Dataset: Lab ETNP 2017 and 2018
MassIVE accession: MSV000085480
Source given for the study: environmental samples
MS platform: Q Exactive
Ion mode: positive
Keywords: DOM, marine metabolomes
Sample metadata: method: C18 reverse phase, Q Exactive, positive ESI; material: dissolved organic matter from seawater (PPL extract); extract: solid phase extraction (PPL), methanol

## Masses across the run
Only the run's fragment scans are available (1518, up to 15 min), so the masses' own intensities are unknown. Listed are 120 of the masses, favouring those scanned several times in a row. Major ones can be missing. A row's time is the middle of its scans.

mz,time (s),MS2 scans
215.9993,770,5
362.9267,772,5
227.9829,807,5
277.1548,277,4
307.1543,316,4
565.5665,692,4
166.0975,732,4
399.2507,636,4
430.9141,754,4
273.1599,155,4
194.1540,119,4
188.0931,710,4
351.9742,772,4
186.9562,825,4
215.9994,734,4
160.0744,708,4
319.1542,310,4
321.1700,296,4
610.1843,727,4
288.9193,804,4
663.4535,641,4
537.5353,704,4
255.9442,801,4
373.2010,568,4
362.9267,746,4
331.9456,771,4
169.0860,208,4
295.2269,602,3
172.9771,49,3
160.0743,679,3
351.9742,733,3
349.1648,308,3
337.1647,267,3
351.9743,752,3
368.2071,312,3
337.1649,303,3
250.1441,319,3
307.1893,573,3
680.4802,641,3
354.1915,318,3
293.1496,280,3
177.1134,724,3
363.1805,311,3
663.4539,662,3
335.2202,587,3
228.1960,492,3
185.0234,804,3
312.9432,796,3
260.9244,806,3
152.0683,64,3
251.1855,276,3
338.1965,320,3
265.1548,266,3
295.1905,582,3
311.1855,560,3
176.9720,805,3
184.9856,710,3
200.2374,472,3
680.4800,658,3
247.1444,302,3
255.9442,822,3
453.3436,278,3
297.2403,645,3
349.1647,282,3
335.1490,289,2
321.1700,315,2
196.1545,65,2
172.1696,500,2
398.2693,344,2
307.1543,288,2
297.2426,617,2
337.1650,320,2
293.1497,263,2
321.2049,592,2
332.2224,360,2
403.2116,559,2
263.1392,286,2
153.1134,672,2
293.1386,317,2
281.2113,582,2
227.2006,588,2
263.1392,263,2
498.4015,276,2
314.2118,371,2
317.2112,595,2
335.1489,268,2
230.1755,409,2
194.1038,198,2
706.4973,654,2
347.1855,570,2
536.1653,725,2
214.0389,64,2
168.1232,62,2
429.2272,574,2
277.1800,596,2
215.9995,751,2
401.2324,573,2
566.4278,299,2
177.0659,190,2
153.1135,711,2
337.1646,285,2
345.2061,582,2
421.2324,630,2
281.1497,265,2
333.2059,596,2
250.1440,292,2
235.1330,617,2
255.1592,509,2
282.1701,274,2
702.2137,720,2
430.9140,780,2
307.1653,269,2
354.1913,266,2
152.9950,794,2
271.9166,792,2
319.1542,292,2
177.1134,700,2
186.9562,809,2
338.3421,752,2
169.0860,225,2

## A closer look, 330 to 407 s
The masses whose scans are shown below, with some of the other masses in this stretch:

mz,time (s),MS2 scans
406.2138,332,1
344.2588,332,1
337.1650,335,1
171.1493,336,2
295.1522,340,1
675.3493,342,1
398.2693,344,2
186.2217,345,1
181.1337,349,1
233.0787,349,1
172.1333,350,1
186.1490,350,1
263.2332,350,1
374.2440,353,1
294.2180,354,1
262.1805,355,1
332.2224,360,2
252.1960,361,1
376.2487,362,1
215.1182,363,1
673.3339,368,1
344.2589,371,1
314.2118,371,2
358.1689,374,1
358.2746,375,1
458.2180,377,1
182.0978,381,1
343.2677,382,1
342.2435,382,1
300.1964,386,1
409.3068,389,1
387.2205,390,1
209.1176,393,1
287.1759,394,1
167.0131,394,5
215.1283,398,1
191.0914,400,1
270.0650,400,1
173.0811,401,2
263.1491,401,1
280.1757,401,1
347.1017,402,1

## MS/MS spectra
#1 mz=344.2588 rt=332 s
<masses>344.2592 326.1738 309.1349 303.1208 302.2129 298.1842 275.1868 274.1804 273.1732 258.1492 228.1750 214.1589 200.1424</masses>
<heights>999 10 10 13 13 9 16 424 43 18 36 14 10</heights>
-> Peaks explained: 274.1804 C17H24NO2+, 258.1492 C16H20NO2+, 228.1750 C16H22N+. Composition C22H34NO2+; not identified further.

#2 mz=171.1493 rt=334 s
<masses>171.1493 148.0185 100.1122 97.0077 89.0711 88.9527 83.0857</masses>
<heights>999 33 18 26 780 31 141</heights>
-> C9H19N2O+; most likely C9H18N2O as [M+H]+. No structure assigned.
Chance of each structure for C9H18N2O [M+H]+:
- 2-amino-N-cyclohexylpropanamide, CC(N)C(=O)NC1CCCCC1, p=0.08
- 2-(methylamino)-N-(1-methylcyclopentyl)acetamide, CNCC(=O)NC1(C)CCCC1, p=0.04
- 1-Cyclohexyl-3-ethylurea, CCNC(=O)NC1CCCCC1, p=0.04
- something else, p=0.84

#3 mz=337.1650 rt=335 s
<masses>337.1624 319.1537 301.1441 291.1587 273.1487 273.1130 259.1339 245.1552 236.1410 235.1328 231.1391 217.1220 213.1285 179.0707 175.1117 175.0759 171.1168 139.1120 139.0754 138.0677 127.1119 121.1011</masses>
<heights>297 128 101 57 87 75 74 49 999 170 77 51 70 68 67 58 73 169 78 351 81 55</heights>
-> Peaks explained: 319.1537 C18H23O5+, 235.1328 C14H19O3+, 139.1120 C9H15O+. C18H25O6+; most likely C18H24O6 as [M+H]+. No structure assigned.
Chance of each structure for C18H24O6 [M+H]+:
- CC1C2OC(=O)C3C(=O)C(C)(O)OC2C2CCCCC2C1(C)C3=O, p=0.06
- Laxiflorin Q, CC1(C)C2CC(=O)C3(CO2)C2CCC(C(=O)O)CC2C(=O)C(O)C13, p=0.05
- CC1=C(C(C)(C)CC(=O)O)C(=O)C(C)=C(C(C)(C)CC(=O)O)C1=O, p=0.03
- something else, p=0.86

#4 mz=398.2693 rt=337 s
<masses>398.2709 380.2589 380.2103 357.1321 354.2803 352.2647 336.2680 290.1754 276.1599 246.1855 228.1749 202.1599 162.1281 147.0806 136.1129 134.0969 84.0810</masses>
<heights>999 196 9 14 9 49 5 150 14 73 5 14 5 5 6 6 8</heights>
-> Fragments: 380.2589 C25H34NO2+, 290.1754 C17H24NO3+, 246.1855 C16H24NO+. Composition C25H36NO3+; not identified further.

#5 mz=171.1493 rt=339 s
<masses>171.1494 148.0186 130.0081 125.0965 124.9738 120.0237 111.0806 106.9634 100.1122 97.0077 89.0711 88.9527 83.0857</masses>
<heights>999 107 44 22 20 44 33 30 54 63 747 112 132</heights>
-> Assigned ions: 89.0711 C3H9N2O+, 83.0857 C6H11+. C9H19N2O+; most likely C9H18N2O as [M+H]+. No structure assigned.
Chance of each structure for C9H18N2O [M+H]+:
- 2-amino-N-cyclohexylpropanamide, CC(N)C(=O)NC1CCCCC1, p=0.08
- 2-(methylamino)-N-(1-methylcyclopentyl)acetamide, CNCC(=O)NC1(C)CCCC1, p=0.04
- 1-Cyclohexyl-3-ethylurea, CCNC(=O)NC1CCCCC1, p=0.04
- something else, p=0.84

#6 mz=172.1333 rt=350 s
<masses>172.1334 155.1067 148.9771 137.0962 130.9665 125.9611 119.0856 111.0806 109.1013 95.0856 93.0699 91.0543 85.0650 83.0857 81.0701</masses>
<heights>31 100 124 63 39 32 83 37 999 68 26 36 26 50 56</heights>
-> Assigned product ions: 155.1067 C9H15O2+, 119.0856 C9H11+, 109.1013 C8H13+. C9H18NO2+; most likely C9H14O2 as [M+NH4]+. No structure assigned.

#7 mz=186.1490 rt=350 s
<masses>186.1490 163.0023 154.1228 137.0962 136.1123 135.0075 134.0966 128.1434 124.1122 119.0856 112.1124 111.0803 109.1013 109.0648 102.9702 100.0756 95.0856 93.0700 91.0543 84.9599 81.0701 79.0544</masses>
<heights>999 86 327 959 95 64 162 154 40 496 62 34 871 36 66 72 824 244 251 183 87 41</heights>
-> Assigned product ions: 137.0962 C9H13O+, 109.1013 C8H13+, 95.0856 C7H11+. Composition C10H20NO2+; not identified further.

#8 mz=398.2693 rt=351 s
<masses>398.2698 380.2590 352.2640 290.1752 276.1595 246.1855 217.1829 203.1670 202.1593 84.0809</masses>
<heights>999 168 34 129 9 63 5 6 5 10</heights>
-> Assigned ions: 380.2590 C25H34NO2+, 290.1752 C17H24NO3+, 246.1855 C16H24NO+. Composition C25H36NO3+; not identified further.

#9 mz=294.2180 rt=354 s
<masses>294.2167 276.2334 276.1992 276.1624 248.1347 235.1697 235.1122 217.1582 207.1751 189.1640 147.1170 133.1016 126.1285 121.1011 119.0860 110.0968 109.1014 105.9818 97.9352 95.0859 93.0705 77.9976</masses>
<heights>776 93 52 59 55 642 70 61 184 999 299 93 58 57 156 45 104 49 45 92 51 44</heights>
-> Fragments with one fitting formula: 147.1170 C11H15+, 133.1016 C10H13+, 119.0860 C9H11+, 109.1014 C8H13+, 95.0859 C7H11+. Formula candidates: C16H28N3O2+, score 0.48.

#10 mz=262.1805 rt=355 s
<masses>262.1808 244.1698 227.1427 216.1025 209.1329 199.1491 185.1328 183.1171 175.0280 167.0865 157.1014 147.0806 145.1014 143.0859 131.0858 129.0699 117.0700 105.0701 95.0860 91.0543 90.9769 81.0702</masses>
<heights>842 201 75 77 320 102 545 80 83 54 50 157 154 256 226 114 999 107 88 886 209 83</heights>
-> Assigned ions: 209.1329 C16H17+, 185.1328 C14H17+, 143.0859 C11H11+, 131.0858 C10H11+, 117.0700 C9H9+, 91.0543 C7H7+. Composition C16H24NO2+; not identified further.

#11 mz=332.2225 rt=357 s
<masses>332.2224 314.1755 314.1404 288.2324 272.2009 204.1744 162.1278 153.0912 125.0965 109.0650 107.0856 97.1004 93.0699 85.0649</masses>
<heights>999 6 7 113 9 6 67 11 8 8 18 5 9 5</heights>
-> Fragments: 288.2324 C19H30NO+, 162.1278 C11H16N+, 107.0856 C8H11+. Composition C20H30NO3+; not identified further.

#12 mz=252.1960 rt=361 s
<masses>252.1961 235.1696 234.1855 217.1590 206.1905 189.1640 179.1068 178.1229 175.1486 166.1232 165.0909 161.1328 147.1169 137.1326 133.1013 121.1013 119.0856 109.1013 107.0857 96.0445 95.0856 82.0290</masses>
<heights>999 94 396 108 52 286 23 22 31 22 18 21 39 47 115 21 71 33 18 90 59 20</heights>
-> Peaks explained: 234.1855 C15H24NO+, 217.1590 C15H21O+, 189.1640 C14H21+, 133.1013 C10H13+. Composition C15H26NO2+; not identified further.

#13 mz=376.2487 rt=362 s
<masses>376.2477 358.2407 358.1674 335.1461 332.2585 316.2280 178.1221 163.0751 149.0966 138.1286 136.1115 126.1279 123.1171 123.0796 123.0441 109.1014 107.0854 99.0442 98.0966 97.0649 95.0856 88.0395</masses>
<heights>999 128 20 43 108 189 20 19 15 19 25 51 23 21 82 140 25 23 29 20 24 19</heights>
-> Losses from the precursor: CO2 to 332.2585, C2H4O2 to 316.2280. Fragments: 332.2585 C21H34NO2+, 316.2280 C20H30NO2+, 109.1014 C8H13+. Tentatively Neotuberostemonine, CCC1C2CCCCN3C(C4CC(C)C(=O)O4)CC(C4C(C)C(=O)OC14)C23 (C22H33NO4, [M+H]+). Likely class: Stemona alkaloids.
Chance of each structure for C22H33NO4 [M+H]+:
- Neotuberostemonine, CCC1C2CCCCN3C(C4CC(C)C(=O)O4)CC(C4C(C)C(=O)OC14)C23, p=0.50
- something else, p=0.50

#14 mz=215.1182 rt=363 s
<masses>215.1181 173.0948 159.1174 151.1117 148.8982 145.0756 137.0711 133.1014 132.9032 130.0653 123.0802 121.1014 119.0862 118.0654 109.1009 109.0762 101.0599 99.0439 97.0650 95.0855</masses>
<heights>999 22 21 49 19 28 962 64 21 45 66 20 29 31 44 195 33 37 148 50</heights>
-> Losses from the precursor: C6H6 to 137.0711. Peaks explained: 137.0711 C7H9N2O+, 109.0762 C6H9N2+, 97.0650 C6H9O+. Tentatively Butrepyrazinone, Cc1nc(Cc2ccccc2)c(=O)[nH]c1C or a related isomer (C13H14N2O, [M+H]+).
Chance of each structure for C13H14N2O [M+H]+:
- Butrepyrazinone, Cc1nc(Cc2ccccc2)c(=O)[nH]c1C, p=0.39
- 5-benzyl-4,6-dimethyl-1H-pyrimidin-2-one, Cc1nc(=O)[nH]c(C)c1Cc1ccccc1, p=0.04
- something else, p=0.57

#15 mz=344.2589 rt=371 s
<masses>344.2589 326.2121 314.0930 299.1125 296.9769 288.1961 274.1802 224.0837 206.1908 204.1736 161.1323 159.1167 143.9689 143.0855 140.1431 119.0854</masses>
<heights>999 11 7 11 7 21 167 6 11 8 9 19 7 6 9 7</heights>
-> Fragment formulas: 288.1961 C18H26NO2+, 274.1802 C17H24NO2+, 159.1167 C12H15+. Composition C22H34NO2+; not identified further.

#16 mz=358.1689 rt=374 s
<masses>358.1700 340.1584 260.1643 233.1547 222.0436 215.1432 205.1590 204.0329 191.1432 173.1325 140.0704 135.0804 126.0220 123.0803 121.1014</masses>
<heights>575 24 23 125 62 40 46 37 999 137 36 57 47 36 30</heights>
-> Assigned ions: 191.1432 C13H19O+, 173.1325 C13H17+. Best ion formula, uncertain: C17H28NO5S+.

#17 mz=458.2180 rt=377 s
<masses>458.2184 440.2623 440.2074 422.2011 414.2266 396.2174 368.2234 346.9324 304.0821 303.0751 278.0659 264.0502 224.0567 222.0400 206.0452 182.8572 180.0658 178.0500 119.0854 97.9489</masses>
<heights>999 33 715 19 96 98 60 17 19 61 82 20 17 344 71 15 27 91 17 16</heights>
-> Peaks explained: 440.2074 C25H30NO6+, 414.2266 C24H32NO5+, 396.2174 C24H30NO4+, 222.0400 C10H8NO5+. C25H32NO7+; most likely C25H31NO7 as [M+H]+. No structure assigned.
Chance of each structure for C25H31NO7 [M+H]+:
- Thallusin, CC1(C)CCCC2(C)C1CCC1(C)OC(C(=O)O)=C(c3ccc(C(=O)O)nc3C(=O)O)CC12, p=0.34
- something else, p=0.66

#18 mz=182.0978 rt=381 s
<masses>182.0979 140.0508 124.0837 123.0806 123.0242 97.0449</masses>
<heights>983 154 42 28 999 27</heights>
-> Assigned ions: 140.0508 C7H7FNO+, 123.0242 C7H4FO+. C10H13FNO+; most likely C10H12FNO as [M+H]+. No structure assigned.

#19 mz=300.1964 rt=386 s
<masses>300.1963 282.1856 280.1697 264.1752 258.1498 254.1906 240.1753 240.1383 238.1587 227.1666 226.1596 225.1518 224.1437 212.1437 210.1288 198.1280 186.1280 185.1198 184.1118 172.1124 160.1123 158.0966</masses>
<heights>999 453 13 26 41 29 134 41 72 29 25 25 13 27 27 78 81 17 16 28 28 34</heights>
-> Fragment formulas: 282.1856 C19H24NO+, 240.1753 C17H22N+, 198.1280 C14H16N+, 186.1280 C13H16N+. C19H26NO2+; most likely C19H25NO2 as [M+H]+. No structure assigned.

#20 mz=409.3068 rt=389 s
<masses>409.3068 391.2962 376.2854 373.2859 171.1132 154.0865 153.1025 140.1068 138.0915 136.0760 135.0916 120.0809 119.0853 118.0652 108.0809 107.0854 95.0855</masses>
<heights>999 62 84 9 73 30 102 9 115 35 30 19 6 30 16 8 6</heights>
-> Composition C23H41N2O4+; not identified further.

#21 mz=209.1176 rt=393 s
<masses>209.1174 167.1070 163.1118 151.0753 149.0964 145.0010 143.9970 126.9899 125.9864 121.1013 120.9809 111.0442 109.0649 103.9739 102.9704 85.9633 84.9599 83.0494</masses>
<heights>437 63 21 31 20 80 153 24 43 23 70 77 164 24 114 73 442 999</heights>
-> Assigned product ions: 109.0649 C7H9O+, 83.0494 C5H7O+. Composition C12H17O3+; not identified further.

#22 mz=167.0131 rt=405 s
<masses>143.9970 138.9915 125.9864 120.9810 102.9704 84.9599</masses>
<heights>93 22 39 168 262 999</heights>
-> Likely inorganic or metal-containing ion.

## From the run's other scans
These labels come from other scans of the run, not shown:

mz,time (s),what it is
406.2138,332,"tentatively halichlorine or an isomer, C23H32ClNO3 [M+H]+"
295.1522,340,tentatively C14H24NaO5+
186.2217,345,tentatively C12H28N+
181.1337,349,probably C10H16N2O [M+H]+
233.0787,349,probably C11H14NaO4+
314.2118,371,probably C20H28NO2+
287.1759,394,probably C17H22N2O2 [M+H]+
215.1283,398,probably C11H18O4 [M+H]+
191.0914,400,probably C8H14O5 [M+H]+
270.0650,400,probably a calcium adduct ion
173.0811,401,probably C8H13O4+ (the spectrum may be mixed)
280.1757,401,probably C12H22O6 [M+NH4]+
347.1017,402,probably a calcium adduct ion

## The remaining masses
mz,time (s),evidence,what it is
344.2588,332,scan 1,C22H34NO2+
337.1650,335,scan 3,probably C18H24O6 [M+H]+
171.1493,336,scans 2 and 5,probably C9H18N2O [M+H]+
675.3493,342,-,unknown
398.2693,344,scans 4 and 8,C25H36NO3+
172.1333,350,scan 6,probably C9H14O2 [M+NH4]+
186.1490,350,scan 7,C10H20NO2+
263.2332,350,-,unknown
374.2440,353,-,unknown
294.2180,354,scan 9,unknown
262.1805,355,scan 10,C16H24NO2+
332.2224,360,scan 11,C20H30NO3+
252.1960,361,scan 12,C15H26NO2+
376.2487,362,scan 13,"tentatively Neotuberostemonine, C22H33NO4 [M+H]+"
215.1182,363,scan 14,"tentatively Butrepyrazinone or an isomer, C13H14N2O [M+H]+"
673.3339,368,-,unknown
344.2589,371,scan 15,C22H34NO2+
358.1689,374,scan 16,tentatively C17H28NO5S+
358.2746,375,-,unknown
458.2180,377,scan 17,probably C25H31NO7 [M+H]+
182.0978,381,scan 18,probably C10H12FNO [M+H]+
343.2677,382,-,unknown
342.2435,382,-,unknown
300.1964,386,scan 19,probably C19H25NO2 [M+H]+
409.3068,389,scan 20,C23H41N2O4+
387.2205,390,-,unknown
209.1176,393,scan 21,C12H17O3+
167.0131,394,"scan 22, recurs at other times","probably an inorganic or metal-containing ion (perhaps background, or a peak's tail)"
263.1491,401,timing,probably [M+H]+ of the molecule that gives 280.1757 (C12H22O6)

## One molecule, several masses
- At 401 s, 2 masses probably come from one molecule, C12H22O6: 280.1757 [M+NH4]+ and 263.1491 [M+H]+.